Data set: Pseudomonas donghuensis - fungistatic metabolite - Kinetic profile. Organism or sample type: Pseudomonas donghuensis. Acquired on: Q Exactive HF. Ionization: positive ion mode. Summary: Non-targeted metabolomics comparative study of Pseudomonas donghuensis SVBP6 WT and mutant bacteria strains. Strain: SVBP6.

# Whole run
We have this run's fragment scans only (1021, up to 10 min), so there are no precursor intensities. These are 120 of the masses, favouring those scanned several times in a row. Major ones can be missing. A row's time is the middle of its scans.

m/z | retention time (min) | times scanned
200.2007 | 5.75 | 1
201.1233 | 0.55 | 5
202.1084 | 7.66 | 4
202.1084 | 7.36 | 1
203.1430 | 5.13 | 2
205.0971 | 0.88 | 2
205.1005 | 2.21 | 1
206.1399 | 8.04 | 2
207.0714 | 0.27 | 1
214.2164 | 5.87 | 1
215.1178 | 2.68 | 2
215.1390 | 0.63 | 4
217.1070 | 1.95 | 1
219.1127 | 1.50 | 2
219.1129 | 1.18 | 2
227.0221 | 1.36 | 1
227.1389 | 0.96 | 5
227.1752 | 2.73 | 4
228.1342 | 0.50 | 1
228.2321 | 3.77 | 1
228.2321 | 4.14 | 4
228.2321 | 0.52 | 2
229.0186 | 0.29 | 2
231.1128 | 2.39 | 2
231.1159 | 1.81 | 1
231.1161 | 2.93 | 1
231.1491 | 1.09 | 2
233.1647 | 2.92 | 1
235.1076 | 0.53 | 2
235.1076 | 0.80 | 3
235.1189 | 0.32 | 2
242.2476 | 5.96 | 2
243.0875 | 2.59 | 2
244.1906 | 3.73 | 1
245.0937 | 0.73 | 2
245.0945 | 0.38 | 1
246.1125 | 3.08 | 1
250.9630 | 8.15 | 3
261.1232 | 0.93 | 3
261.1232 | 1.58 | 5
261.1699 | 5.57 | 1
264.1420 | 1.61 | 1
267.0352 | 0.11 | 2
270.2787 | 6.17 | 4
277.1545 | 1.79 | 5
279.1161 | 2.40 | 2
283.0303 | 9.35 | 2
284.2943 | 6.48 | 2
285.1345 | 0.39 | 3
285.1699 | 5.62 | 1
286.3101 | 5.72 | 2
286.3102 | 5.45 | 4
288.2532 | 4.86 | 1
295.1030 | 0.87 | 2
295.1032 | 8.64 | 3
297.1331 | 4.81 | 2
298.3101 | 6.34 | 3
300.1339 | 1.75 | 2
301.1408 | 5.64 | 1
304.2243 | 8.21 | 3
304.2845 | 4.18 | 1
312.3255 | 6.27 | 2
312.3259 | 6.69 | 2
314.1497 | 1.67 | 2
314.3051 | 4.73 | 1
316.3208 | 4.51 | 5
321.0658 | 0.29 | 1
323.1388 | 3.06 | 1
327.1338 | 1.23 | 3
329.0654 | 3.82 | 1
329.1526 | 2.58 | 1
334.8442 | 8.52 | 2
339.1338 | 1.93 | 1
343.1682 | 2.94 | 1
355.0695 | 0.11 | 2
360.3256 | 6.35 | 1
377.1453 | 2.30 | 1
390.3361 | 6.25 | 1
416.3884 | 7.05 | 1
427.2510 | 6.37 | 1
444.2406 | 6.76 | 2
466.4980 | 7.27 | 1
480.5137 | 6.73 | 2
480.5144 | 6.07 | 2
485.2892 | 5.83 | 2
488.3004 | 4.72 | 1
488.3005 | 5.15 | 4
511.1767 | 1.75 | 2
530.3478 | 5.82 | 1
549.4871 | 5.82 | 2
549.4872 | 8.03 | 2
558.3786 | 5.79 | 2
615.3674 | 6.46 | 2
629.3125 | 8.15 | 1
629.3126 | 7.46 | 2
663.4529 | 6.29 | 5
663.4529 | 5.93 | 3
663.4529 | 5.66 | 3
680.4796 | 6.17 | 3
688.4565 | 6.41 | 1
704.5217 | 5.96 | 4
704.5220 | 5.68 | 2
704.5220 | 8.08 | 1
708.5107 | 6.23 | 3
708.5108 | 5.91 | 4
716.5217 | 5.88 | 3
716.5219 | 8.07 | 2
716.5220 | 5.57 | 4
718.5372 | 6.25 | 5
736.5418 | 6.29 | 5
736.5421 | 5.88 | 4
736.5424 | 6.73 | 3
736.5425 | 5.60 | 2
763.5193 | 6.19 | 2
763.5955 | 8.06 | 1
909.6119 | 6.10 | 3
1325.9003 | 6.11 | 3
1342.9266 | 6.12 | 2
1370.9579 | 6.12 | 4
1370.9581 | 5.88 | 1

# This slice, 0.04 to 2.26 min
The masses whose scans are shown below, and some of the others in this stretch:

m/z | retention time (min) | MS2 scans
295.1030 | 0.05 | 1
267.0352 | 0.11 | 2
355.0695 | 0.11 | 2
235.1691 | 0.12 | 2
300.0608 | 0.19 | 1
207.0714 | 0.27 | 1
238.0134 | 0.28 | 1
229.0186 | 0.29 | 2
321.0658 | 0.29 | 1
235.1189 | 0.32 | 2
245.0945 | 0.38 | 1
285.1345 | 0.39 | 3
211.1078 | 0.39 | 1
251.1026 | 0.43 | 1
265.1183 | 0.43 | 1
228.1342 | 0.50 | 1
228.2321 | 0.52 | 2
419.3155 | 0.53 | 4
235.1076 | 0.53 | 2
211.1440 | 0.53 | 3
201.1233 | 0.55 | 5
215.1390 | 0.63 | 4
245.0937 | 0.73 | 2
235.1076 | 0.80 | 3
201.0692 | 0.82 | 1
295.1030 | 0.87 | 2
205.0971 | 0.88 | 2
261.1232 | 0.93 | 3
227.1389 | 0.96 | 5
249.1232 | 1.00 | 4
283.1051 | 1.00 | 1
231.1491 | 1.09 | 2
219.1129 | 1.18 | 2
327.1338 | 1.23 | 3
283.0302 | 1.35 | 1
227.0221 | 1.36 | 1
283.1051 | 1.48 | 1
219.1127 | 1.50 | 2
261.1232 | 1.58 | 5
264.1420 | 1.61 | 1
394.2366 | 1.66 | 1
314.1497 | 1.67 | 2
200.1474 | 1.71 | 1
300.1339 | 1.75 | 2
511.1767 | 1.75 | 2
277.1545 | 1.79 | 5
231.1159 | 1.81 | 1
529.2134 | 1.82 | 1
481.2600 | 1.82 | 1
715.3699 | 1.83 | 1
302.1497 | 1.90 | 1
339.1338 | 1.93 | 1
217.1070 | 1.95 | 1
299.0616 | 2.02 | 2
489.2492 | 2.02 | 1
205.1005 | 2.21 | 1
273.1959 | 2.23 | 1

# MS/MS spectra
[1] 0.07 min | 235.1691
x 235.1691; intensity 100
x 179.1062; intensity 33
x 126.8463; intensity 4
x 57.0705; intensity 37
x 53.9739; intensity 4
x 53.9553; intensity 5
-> Likely formula C15H22O2 ([M+H]+, ion C15H23O2+). Confidence 0.93.
Chance of each structure for C15H22O2 [M+H]+:
- 3,5-Ditert-butyl-4-hydroxybenzaldehyde, CC(C)(C)c1cc(C=O)cc(C(C)(C)C)c1O, p=41%
- 3,5-Di-tert-butylsalicylaldehyde, CC(C)(C)c1cc(C=O)c(O)c(C(C)(C)C)c1, p=6%
- something else, p=53%
Peak formulas, by exact mass:
- 57.0705 C4H9+
- 179.1062 C11H15O2+ (C4H8 lost)
- 235.1691 C15H23O2+ precursor

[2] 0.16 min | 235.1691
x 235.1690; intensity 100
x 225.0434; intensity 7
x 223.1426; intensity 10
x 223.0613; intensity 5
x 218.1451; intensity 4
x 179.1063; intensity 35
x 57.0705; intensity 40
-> Likely formula C15H22O2 ([M+H]+, ion C15H23O2+). Confidence 0.94.
Chance of each structure for C15H22O2 [M+H]+:
- 3,5-Ditert-butyl-4-hydroxybenzaldehyde, CC(C)(C)c1cc(C=O)cc(C(C)(C)C)c1O, p=35%
- 3,5-Di-tert-butylsalicylaldehyde, CC(C)(C)c1cc(C=O)c(O)c(C(C)(C)C)c1, p=8%
- something else, p=57%
Peak formulas, by exact mass:
- 57.0705 C4H9+
- 179.1063 C11H15O2+ (C4H8 lost)
- 235.1690 C15H23O2+ precursor

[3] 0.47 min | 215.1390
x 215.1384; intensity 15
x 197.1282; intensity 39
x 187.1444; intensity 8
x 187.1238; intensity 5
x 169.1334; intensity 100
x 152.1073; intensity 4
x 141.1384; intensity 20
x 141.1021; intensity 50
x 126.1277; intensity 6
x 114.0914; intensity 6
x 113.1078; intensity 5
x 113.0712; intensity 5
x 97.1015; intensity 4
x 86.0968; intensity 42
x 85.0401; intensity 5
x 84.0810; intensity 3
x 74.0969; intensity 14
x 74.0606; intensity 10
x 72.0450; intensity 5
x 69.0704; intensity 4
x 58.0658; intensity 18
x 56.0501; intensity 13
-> Likely formula C10H18N2O3 ([M+H]+, ion C10H19N2O3+). Confidence 0.98.
Chance of each structure for C10H18N2O3 [M+H]+:
- CC(C)CC1NC(=O)C(C(C)O)NC1=O, p=20%
- 3-butan-2-yl-6-(1-hydroxyethyl)piperazine-2,5-dione, CCC(C)C1NC(=O)C(C(C)O)NC1=O (in silico), p=8%
- something else, p=72%
Peak formulas, by exact mass:
- 56.0501 C3H6N+
- 58.0658 C3H8N+
- 72.0450 C3H6NO+
- 74.0606 C3H8NO+
- 74.0969 C4H12N+
- 85.0401 C3H5N2O+
- 86.0968 C5H12N+
- 97.1015 C7H13+
- 113.0712 C5H9N2O+
- 113.1078 C6H13N2+
- 114.0914 C6H12NO+
- 126.1277 C8H16N+ (C2H3NO3 lost)
- 141.1021 C7H13N2O+ (C3H6O2 lost)
- 141.1384 C8H17N2+ (C2H2O3 lost)
- 152.1073 C9H14NO+ (CH5NO2 lost)
- 169.1334 C9H17N2O+ (CH2O2 lost)
- 187.1444 C9H19N2O2+ (CO lost)
- 197.1282 C10H17N2O2+ (H2O lost)
- 215.1384 C10H19N2O3+ precursor

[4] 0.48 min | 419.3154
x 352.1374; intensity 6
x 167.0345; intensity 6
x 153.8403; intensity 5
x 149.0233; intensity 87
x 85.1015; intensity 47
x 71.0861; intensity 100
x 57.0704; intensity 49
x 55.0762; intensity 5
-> The ion is C26H43O4+. Confidence 1.00. Class: Benzene and substituted derivatives.
Peak formulas, by exact mass:
- 57.0704 C4H9+
- 71.0861 C5H11+
- 85.1015 C6H13+
- 149.0233 C8H5O3+
- 167.0345 C8H7O4+

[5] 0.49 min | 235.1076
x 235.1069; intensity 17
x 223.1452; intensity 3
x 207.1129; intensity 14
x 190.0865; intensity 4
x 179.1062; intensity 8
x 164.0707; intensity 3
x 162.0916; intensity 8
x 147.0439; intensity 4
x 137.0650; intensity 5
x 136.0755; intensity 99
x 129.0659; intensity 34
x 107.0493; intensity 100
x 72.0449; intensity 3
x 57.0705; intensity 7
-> The ion is C12H15N2O3+. Confidence 1.00. Class: Carboxylic acids and derivatives.
Peak formulas, by exact mass:
- 57.0705 C4H9+
- 107.0493 C7H7O+
- 129.0659 C5H9N2O2+
- 136.0755 C8H10NO+ (C4H5NO2 lost)
- 162.0916 C10H12NO+ (C2H3NO2 lost)
- 179.1062 C11H15O2+ (CN2O lost)
- 190.0865 C11H12NO2+ (CH3NO lost)
- 207.1129 C11H15N2O2+ (CO lost)
- 235.1069 C12H15N2O3+ precursor

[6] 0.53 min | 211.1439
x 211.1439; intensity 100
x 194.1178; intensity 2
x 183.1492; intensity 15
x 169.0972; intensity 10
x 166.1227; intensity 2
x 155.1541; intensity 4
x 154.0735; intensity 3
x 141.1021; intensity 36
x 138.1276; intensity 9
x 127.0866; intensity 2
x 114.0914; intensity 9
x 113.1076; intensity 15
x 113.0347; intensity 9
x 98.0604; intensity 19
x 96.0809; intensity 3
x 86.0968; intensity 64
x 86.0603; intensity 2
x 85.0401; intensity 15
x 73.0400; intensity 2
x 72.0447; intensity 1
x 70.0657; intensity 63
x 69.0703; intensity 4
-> Likely formula C11H18N2O2 ([M+H]+, ion C11H19N2O2+). Confidence 0.97. Class: Carboxylic acids and derivatives.
Chance of each structure for C11H18N2O2 [M+H]+:
- Cyclo(proline-leucine), CC(C)CC1NC(=O)C2CCCN2C1=O, p=22%
- something else, p=78%
Peak formulas, by exact mass:
- 69.0703 C5H9+
- 70.0657 C4H8N+
- 85.0401 C3H5N2O+
- 86.0968 C5H12N+
- 96.0809 C6H10N+
- 98.0604 C5H8NO+
- 113.0347 C4H5N2O2+ (C7H14 lost)
- 113.1076 C6H13N2+ (C5H6O2 lost)
- 114.0914 C6H12NO+ (C5H7NO lost)
- 138.1276 C9H16N+ (C2H3NO2 lost)
- 141.1021 C7H13N2O+ (C4H6O lost)
- 155.1541 C9H19N2+ (C2O2 lost)
- 169.0972 C8H13N2O2+ (C3H6 lost)
- 183.1492 C10H19N2O+ (CO lost)
- 211.1439 C11H19N2O2+ precursor

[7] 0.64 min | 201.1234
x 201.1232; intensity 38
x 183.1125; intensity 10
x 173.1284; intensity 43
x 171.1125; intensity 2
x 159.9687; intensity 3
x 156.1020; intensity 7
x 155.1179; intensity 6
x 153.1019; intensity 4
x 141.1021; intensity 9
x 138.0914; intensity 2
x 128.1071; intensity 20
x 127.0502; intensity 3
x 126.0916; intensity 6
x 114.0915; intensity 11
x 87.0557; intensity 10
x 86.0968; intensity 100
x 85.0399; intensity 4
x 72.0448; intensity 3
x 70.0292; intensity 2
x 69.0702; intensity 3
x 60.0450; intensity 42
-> Likely formula C9H16N2O3 ([M+H]+, ion C9H17N2O3+). Confidence 0.90.
Peak formulas, by exact mass:
- 60.0450 C2H6NO+
- 86.0968 C5H12N+
- 87.0557 C3H7N2O+
- 114.0915 C6H12NO+ (C3H5NO2 lost)
- 126.0916 C7H12NO+ (C2H5NO2 lost)
- 128.1071 C7H14NO+ (C2H3NO2 lost)
- 141.1021 C7H13N2O+ (C2H4O2 lost)
- 153.1019 C8H13N2O+ (CH4O2 lost)
- 155.1179 C8H15N2O+ (CH2O2 lost)
- 156.1020 C8H14NO2+ (CH3NO lost)
- 173.1284 C8H17N2O2+ (CO lost)
- 183.1125 C9H15N2O2+ (H2O lost)
- 201.1232 C9H17N2O3+ precursor

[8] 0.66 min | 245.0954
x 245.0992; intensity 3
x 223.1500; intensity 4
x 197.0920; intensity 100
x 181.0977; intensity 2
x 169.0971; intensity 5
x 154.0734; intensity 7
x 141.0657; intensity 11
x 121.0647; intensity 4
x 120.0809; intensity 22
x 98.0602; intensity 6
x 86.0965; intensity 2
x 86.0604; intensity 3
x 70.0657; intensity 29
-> Likely formula C10H16N2O3S ([M+H]+, ion C10H17N2O3S+). Confidence 0.96. Class: Carboxylic acids and derivatives.
Chance of each structure for C10H16N2O3S [M+H]+:
- CSCCC1NC(=O)C2CC(O)CN2C1=O, p=43%
- CSCCC1N=C(O)C2CCC(O)N2C1=O (in silico), p=6%
- CSCCC1NC(=O)C2C(O)CCN2C1=O (in silico), p=3%
- something else, p=48%
Peak formulas, by exact mass:
- 70.0657 C4H8N+
- 98.0602 C5H8NO+
- 120.0809 C8H10N+
- 141.0657 C6H9N2O2+
- 169.0971 C8H13N2O2+ (C2H4OS lost)
- 197.0920 C9H13N2O3+ (CH4S lost)

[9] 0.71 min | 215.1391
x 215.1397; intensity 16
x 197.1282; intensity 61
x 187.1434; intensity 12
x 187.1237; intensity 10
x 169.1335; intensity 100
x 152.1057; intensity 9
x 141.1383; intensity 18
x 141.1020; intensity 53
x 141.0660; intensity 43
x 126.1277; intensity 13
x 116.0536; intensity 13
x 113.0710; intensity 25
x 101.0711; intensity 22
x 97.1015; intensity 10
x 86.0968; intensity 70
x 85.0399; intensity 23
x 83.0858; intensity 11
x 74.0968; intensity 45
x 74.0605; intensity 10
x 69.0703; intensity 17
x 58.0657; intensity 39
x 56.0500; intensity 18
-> Likely formula C10H18N2O3 ([M+H]+, ion C10H19N2O3+). Confidence 0.98.
Chance of each structure for C10H18N2O3 [M+H]+:
- CC(C)CC1NC(=O)C(C(C)O)NC1=O, p=20%
- 3-butan-2-yl-6-(1-hydroxyethyl)piperazine-2,5-dione, CCC(C)C1NC(=O)C(C(C)O)NC1=O (in silico), p=8%
- something else, p=72%
Peak formulas, by exact mass:
- 56.0500 C3H6N+
- 58.0657 C3H8N+
- 69.0703 C5H9+
- 74.0605 C3H8NO+
- 74.0968 C4H12N+
- 83.0858 C6H11+
- 85.0399 C3H5N2O+
- 86.0968 C5H12N+
- 97.1015 C7H13+
- 101.0711 C4H9N2O+
- 113.0710 C5H9N2O+
- 126.1277 C8H16N+ (C2H3NO3 lost)
- 141.0660 C6H9N2O2+ (C4H10O lost)
- 141.1020 C7H13N2O+ (C3H6O2 lost)
- 141.1383 C8H17N2+ (C2H2O3 lost)
- 169.1335 C9H17N2O+ (CH2O2 lost)
- 187.1434 C9H19N2O2+ (CO lost)
- 197.1282 C10H17N2O2+ (H2O lost)
- 215.1397 C10H19N2O3+ precursor

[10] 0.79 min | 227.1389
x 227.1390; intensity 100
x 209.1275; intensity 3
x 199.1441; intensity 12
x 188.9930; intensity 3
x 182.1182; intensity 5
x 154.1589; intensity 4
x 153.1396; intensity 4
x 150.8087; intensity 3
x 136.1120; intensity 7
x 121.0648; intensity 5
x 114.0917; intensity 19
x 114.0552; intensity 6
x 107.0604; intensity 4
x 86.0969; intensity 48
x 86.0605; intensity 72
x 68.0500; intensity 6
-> [M+H]+, C11H18N2O3, C(C(C)C)C1NC(=O)C2CC(O)CN2C1=O, cyclo(L-Leu-L-4-Hyp) [level 2] A positional isomer or stereoisomer could give the same spectrum.
Peak formulas, by exact mass:
- 68.0500 C4H6N+
- 86.0605 C4H8NO+
- 86.0969 C5H12N+
- 114.0552 C5H8NO2+
- 114.0917 C6H12NO+
- 136.1120 C9H14N+ (C2H5NO3 lost)
- 153.1396 C9H17N2+ (C2H2O3 lost)
- 199.1441 C10H19N2O2+ (CO lost)
- 227.1390 C11H19N2O3+ precursor

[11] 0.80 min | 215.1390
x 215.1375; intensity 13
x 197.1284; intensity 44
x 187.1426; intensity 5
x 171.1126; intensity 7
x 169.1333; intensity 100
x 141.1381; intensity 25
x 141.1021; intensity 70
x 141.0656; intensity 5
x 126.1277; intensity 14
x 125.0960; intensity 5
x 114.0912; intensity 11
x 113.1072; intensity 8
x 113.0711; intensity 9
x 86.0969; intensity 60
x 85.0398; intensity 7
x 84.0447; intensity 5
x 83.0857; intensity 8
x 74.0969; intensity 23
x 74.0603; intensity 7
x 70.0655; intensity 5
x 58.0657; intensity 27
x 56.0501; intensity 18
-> Likely formula C10H18N2O3 ([M+H]+, ion C10H19N2O3+). Confidence 0.98.
Chance of each structure for C10H18N2O3 [M+H]+:
- CC(C)CC1NC(=O)C(C(C)O)NC1=O, p=20%
- 3-butan-2-yl-6-(1-hydroxyethyl)piperazine-2,5-dione, CCC(C)C1NC(=O)C(C(C)O)NC1=O (in silico), p=8%
- something else, p=72%
Peak formulas, by exact mass:
- 56.0501 C3H6N+
- 58.0657 C3H8N+
- 70.0655 C4H8N+
- 74.0603 C3H8NO+
- 74.0969 C4H12N+
- 83.0857 C6H11+
- 84.0447 C4H6NO+
- 85.0398 C3H5N2O+
- 86.0969 C5H12N+
- 113.0711 C5H9N2O+
- 113.1072 C6H13N2+
- 114.0912 C6H12NO+
- 125.0960 C8H13O+ (C2H6N2O2 lost)
- 126.1277 C8H16N+ (C2H3NO3 lost)
- 141.0656 C6H9N2O2+ (C4H10O lost)
- 141.1021 C7H13N2O+ (C3H6O2 lost)
- 141.1381 C8H17N2+ (C2H2O3 lost)
- 169.1333 C9H17N2O+ (CH2O2 lost)
- 171.1126 C8H15N2O2+ (C2H4O lost)
- 197.1284 C10H17N2O2+ (H2O lost)
- 215.1375 C10H19N2O3+ precursor

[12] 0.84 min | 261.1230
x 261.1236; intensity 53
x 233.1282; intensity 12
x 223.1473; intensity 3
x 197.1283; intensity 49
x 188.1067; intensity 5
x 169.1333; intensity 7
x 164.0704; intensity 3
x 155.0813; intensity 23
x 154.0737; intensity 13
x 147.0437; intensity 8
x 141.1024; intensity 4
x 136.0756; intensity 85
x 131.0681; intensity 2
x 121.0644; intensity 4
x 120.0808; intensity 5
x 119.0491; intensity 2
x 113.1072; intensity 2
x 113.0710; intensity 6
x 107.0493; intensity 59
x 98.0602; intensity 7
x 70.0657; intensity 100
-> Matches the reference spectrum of cyclo(tyrosyl-prolyl). Formula C14H16N2O3, ion [M+H]+, structure O=C1C(Cc2ccc(O)cc2)N=C(O)C2CCCN12.
Peak formulas, by exact mass:
- 70.0657 C4H8N+ pyrrolinium (proline/pyrrolidine immonium)
- 98.0602 C5H8NO+
- 107.0493 C7H7O+ hydroxybenzyl
- 113.0710 C5H9N2O+
- 119.0491 C8H7O+
- 136.0756 C8H10NO+ tyrosine immonium
- 147.0437 C9H7O2+
- 154.0737 C7H10N2O2+•
- 155.0813 C7H11N2O2+ (piece *C1N=C(O)C2CCCN2C1=O)
- 188.1067 C12H14NO+ (C2H3NO2 lost)
- 233.1282 C13H17N2O2+ (CO lost)
- 261.1236 C14H17N2O3+ precursor

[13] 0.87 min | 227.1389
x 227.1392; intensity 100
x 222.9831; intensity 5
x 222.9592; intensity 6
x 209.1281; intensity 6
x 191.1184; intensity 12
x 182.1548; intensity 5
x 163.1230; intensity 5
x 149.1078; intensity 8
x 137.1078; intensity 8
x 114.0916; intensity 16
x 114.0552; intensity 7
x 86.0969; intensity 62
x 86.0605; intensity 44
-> Likely formula C11H18N2O3 ([M+H]+, ion C11H19N2O3+). Confidence 0.92.
Chance of each structure for C11H18N2O3 [M+H]+:
- CC(C)CC1NC(=O)C2C(O)CCN2C1=O, p=7%
- cyclo(L-Leu-L-4-Hyp), CC(C)CC1NC(=O)C2CC(O)CN2C1=O, p=6%
- CC(C)CC1N=C(O)C2CCC(O)N2C1=O, p=4%
- something else, p=83%
Peak formulas, by exact mass:
- 86.0605 C4H8NO+
- 86.0969 C5H12N+
- 114.0552 C5H8NO2+
- 114.0916 C6H12NO+
- 137.1078 C8H13N2+ (C3H6O3 lost)
- 149.1078 C9H13N2+ (C2H6O3 lost)
- 163.1230 C10H15N2+ (CH2O2 + H2O lost)
- 191.1184 C11H15N2O+ (2 H2O lost)
- 209.1281 C11H17N2O2+ (H2O lost)
- 227.1392 C11H19N2O3+ precursor

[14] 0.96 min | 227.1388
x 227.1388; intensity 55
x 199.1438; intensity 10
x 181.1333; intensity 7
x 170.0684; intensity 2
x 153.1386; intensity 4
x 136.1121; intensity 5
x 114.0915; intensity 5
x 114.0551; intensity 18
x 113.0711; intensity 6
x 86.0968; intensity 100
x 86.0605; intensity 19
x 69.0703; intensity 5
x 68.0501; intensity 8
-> Likely formula C11H18N2O3 ([M+H]+, ion C11H19N2O3+). Confidence 0.95.
Chance of each structure for C11H18N2O3 [M+H]+:
- CC(C)CC1NC(=O)C2C(O)CCN2C1=O, p=27%
- cyclo(L-Leu-L-4-Hyp), CC(C)CC1NC(=O)C2CC(O)CN2C1=O, p=12%
- cyclo(2-Hydroxy-Pro-Leu), CC(C)CC1NC(=O)C2(O)CCCN2C1=O, p=9%
- CCC(C)C1NC(=O)C2C(O)CCN2C1=O, p=6%
- CC(C)CC1N=C(O)C2CCC(O)N2C1=O, p=6%
- something else, p=40%
Peak formulas, by exact mass:
- 68.0501 C4H6N+
- 69.0703 C5H9+
- 86.0605 C4H8NO+
- 86.0968 C5H12N+
- 113.0711 C5H9N2O+
- 114.0551 C5H8NO2+
- 114.0915 C6H12NO+
- 136.1121 C9H14N+ (C2H5NO3 lost)
- 153.1386 C9H17N2+ (C2H2O3 lost)
- 181.1333 C10H17N2O+ (CH2O2 lost)
- 199.1438 C10H19N2O2+ (CO lost)
- 227.1388 C11H19N2O3+ precursor

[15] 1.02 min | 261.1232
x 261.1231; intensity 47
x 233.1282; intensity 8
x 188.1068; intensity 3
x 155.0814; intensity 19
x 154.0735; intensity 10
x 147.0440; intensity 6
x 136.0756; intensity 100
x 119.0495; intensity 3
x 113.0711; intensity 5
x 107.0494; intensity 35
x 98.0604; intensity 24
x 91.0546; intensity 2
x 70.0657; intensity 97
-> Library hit: cyclo(tyrosyl-prolyl); C14H16N2O3; [M+H]+; O=C1C(Cc2ccc(O)cc2)N=C(O)C2CCCN12.
Peak formulas, by exact mass:
- 70.0657 C4H8N+ pyrrolinium (proline/pyrrolidine immonium)
- 98.0604 C5H8NO+
- 107.0494 C7H7O+ hydroxybenzyl
- 113.0711 C5H9N2O+
- 119.0495 C8H7O+
- 136.0756 C8H10NO+ tyrosine immonium
- 147.0440 C9H7O2+
- 155.0814 C7H11N2O2+ (piece *C1N=C(O)C2CCCN2C1=O)
- 188.1068 C12H14NO+ (C2H3NO2 lost)
- 233.1282 C13H17N2O2+ (CO lost)
- 261.1231 C14H17N2O3+ precursor

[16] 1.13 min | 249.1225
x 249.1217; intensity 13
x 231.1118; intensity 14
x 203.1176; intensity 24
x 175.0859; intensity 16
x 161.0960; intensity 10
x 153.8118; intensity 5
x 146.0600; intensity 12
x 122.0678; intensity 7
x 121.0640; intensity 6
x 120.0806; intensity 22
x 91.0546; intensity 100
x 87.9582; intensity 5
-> Likely formula C13H16N2O3 ([M+H]+, ion C13H17N2O3+). Confidence 0.92.
Chance of each structure for C13H16N2O3 [M+H]+:
- 3-benzyl-6-(2-hydroxyethyl)piperazine-2,5-dione, O=C1NC(Cc2ccccc2)C(=O)NC1CCO, p=23%
- 5-benzyl-3-(2-hydroxypropyl)imidazolidine-2,4-dione, CC(O)CN1C(=O)NC(Cc2ccccc2)C1=O, p=9%
- something else, p=68%
Peak formulas, by exact mass:
- 91.0546 C7H7+
- 120.0806 C8H10N+
- 121.0640 C8H9O+
- 146.0600 C9H8NO+
- 161.0960 C11H13O+ (C2H4N2O2 lost)
- 175.0859 C10H11N2O+ (C3H6O2 lost)
- 203.1176 C12H15N2O+ (CH2O2 lost)
- 249.1217 C13H17N2O3+ precursor

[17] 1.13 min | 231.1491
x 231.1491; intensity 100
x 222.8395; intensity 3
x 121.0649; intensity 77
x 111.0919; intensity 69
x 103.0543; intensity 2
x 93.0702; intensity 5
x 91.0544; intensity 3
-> The ion is C14H19N2O+. Confidence 0.99.
Peak formulas, by exact mass:
- 93.0702 C7H9+
- 111.0919 C6H11N2+
- 121.0649 C8H9O+
- 231.1491 C14H19N2O+ precursor

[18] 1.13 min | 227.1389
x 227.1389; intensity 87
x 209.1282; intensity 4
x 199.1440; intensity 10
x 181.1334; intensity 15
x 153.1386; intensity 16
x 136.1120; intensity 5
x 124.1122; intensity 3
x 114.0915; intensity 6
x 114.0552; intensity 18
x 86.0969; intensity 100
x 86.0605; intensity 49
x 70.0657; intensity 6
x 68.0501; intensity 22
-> Likely formula C11H18N2O3 ([M+H]+, ion C11H19N2O3+). Confidence 0.96.
Chance of each structure for C11H18N2O3 [M+H]+:
- CC(C)CC1NC(=O)C2C(O)CCN2C1=O, p=27%
- cyclo(L-Leu-L-4-Hyp), CC(C)CC1NC(=O)C2CC(O)CN2C1=O, p=12%
- cyclo(2-Hydroxy-Pro-Leu), CC(C)CC1NC(=O)C2(O)CCCN2C1=O, p=9%
- CCC(C)C1NC(=O)C2C(O)CCN2C1=O, p=6%
- CC(C)CC1N=C(O)C2CCC(O)N2C1=O, p=6%
- something else, p=40%
Peak formulas, by exact mass:
- 68.0501 C4H6N+
- 70.0657 C4H8N+
- 86.0605 C4H8NO+
- 86.0969 C5H12N+
- 114.0552 C5H8NO2+
- 114.0915 C6H12NO+
- 136.1120 C9H14N+ (C2H5NO3 lost)
- 153.1386 C9H17N2+ (C2H2O3 lost)
- 181.1334 C10H17N2O+ (CH2O2 lost)
- 199.1440 C10H19N2O2+ (CO lost)
- 227.1389 C11H19N2O3+ precursor

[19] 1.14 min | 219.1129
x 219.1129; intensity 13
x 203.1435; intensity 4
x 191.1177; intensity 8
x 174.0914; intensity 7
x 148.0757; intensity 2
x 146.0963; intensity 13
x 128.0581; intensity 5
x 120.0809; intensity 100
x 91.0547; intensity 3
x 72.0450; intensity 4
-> The ion is C12H15N2O2+. Confidence 1.00.
Chance of each structure for C12H14N2O2 [M+H]+:
- Cyclo(L-Phe-Ala), CC1NC(=O)C(Cc2ccccc2)NC1=O, p=46%
- something else, p=54%
Peak formulas, by exact mass:
- 120.0809 C8H10N+ (C4H5NO2 lost)
- 146.0963 C10H12N+ (C2H3NO2 lost)
- 174.0914 C11H12NO+ (CH3NO lost)
- 191.1177 C11H15N2O+ (CO lost)
- 219.1129 C12H15N2O2+ precursor

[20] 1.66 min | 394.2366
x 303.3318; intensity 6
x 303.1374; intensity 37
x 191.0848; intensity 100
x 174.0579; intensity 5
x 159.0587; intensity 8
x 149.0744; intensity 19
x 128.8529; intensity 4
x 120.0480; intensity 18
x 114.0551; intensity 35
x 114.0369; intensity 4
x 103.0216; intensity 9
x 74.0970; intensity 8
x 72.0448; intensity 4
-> Candidate ion formulas, none certain: C17H36N3O5S+ 0.75. Top candidate: [M+H]+ of C17H35N3O5S. If C17H36N3O5S+: fragments: 174.0579 C7H12NO2S+, 159.0587 C6H11N2OS+, 149.0744 C5H13N2OS+, 120.0480 C4H10NOS+, 114.0551 C5H8NO2+, 114.0369 C5H8NS+, 103.0216 C4H7OS+, 74.0970 C4H12N+.

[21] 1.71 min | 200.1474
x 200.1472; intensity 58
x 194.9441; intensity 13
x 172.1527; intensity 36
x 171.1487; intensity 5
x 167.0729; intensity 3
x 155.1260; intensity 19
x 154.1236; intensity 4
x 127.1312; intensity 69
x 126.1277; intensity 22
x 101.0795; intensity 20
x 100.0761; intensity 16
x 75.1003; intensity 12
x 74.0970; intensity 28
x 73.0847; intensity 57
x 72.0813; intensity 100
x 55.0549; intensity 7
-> Mass differences fit CO to 172.1527, CH3NO to 155.1260. Low-mass fragments fit 126.1277 C8H16N+, 72.0813 C4H10N+.

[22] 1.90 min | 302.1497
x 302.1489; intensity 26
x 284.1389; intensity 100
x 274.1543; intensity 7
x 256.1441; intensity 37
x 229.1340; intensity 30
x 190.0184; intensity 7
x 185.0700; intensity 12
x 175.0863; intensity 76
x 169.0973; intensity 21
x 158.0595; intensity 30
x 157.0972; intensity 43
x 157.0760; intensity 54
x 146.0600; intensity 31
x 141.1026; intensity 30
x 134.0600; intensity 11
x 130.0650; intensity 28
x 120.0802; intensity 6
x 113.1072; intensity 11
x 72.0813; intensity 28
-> [M+H]+ of C16H19N3O3; a weak lead is CC(C)C1NC(=O)C2CC3(O)c4ccccc4NC3N2C1=O or something close to it. Confidence 0.60.
Peak formulas, by exact mass:
- 72.0813 C4H10N+
- 113.1072 C6H13N2+
- 120.0802 C8H10N+
- 130.0650 C9H8N+
- 134.0600 C8H8NO+
- 141.1026 C7H13N2O+
- 146.0600 C9H8NO+
- 157.0760 C10H9N2+
- 157.0972 C7H13N2O2+
- 158.0595 C10H8NO+
- 169.0973 C8H13N2O2+
- 175.0863 C10H11N2O+
- 229.1340 C14H17N2O+ (C2H3NO2 lost)
- 256.1441 C15H18N3O+ (CH2O2 lost)
- 284.1389 C16H18N3O2+ (H2O lost)
- 302.1489 C16H20N3O3+ precursor

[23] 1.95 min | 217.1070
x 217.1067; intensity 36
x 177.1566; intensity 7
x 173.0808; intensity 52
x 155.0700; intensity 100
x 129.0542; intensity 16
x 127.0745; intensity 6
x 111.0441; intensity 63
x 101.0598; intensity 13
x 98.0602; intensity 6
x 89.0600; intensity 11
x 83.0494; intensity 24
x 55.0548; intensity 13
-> Tentatively Lactone G (AA-DEG), O=C1CCCCC(=O)OCCOCCO1 (C10H16O5, [M+H]+). Confidence 0.61.
Chance of each structure for C10H16O5 [M+H]+:
- Lactone G (AA-DEG), O=C1CCCCC(=O)OCCOCCO1, p=61%
- something else, p=39%
Peak formulas, by exact mass:
- 55.0548 C4H7+
- 83.0494 C5H7O+
- 89.0600 C4H9O2+
- 101.0598 C5H9O2+
- 111.0441 C6H7O2+
- 127.0745 C7H11O2+ (C3H6O3 lost)
- 129.0542 C6H9O3+ (C4H8O2 lost)
- 155.0700 C8H11O3+ (C2H6O2 lost)
- 173.0808 C8H13O4+ (C2H4O lost)
- 217.1067 C10H17O5+ precursor

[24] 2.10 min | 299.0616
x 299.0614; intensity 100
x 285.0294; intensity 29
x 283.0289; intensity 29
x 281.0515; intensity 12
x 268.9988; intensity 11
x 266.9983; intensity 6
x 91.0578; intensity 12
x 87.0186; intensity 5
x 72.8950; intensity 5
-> Likely metal adduct ion. Confidence 0.52.

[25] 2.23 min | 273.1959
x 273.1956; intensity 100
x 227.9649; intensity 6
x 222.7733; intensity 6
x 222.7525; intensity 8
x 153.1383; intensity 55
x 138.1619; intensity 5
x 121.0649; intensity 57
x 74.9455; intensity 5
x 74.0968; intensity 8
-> Likely formula C17H24N2O ([M+H]+, ion C17H25N2O+). Confidence 0.82.
Peak formulas, by exact mass:
- 74.0968 C4H12N+
- 121.0649 C8H9O+
- 153.1383 C9H17N2+
- 273.1956 C17H25N2O+ precursor

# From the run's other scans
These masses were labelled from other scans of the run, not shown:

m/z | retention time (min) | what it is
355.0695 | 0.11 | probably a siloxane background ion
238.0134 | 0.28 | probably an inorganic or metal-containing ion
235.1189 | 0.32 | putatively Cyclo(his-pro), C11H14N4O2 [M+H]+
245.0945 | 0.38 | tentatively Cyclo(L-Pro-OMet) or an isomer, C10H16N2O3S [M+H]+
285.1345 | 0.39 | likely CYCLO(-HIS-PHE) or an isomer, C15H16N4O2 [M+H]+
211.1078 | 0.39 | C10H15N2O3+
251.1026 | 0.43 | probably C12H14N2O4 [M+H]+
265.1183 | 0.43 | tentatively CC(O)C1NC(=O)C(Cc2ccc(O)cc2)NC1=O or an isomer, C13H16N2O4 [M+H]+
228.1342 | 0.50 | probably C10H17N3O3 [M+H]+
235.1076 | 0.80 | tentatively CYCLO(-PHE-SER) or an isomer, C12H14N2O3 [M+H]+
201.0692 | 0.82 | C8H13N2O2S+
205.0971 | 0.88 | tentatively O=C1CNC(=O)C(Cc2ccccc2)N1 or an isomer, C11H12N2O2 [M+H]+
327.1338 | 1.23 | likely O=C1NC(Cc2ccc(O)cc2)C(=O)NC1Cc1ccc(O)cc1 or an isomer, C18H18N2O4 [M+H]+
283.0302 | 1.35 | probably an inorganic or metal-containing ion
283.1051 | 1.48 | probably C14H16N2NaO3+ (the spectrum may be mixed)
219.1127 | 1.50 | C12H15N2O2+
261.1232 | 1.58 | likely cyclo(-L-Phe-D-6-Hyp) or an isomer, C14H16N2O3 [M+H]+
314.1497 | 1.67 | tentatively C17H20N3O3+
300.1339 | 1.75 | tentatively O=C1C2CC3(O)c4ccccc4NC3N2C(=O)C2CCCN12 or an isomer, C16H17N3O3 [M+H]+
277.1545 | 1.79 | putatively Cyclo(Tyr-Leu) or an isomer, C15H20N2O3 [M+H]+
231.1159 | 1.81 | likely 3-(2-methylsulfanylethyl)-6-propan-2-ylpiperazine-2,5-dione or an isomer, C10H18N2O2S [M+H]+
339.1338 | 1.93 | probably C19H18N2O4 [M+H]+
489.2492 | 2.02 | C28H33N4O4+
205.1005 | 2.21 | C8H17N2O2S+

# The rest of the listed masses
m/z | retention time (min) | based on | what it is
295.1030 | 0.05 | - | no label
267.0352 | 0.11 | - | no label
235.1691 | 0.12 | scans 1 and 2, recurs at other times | probably C15H22O2 [M+H]+ (perhaps background, or a peak's tail)
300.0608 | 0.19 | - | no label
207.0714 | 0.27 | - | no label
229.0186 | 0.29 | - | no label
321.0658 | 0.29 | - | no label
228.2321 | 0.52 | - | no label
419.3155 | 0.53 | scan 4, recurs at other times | C26H43O4+ (perhaps background, or a peak's tail)
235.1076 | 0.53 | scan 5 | C12H15N2O3+
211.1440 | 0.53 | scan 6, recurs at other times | probably C11H18N2O2 [M+H]+ (perhaps background, or a peak's tail)
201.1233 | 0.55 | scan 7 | probably C9H16N2O3 [M+H]+
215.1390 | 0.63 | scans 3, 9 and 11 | probably C10H18N2O3 [M+H]+
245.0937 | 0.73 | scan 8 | probably C10H16N2O3S [M+H]+
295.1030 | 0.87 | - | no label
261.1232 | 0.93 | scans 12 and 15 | putatively cyclo(tyrosyl-prolyl), C14H16N2O3 [M+H]+
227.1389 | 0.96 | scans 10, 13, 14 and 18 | putatively cyclo(L-Leu-L-4-Hyp) or an isomer, C11H18N2O3 [M+H]+
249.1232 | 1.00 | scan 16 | probably C13H16N2O3 [M+H]+
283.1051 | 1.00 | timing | probably [M+Na]+ of the molecule that gives 261.1232 (putatively cyclo(tyrosyl-prolyl))
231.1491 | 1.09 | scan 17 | C14H19N2O+
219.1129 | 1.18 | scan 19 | C12H15N2O2+
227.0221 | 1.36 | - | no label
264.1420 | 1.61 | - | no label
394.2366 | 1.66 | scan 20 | no label
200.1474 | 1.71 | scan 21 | no label
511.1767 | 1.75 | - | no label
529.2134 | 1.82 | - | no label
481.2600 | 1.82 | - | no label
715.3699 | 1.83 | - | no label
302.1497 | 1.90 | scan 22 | tentatively CC(C)C1NC(=O)C2CC3(O)c4ccccc4NC3N2C1=O or an isomer, C16H19N3O3 [M+H]+
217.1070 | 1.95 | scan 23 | tentatively Lactone G (AA-DEG), C10H16O5 [M+H]+, usually a lab contaminant
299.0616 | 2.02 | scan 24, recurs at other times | probably a metal adduct ion (perhaps background, or a peak's tail)
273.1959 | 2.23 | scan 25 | probably C17H24N2O [M+H]+

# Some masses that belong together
- At 0.93 min, 2 masses probably come from one molecule, putatively cyclo(tyrosyl-prolyl) (C14H16N2O3): 261.1232 [M+H]+ and 283.1051 [M+Na]+.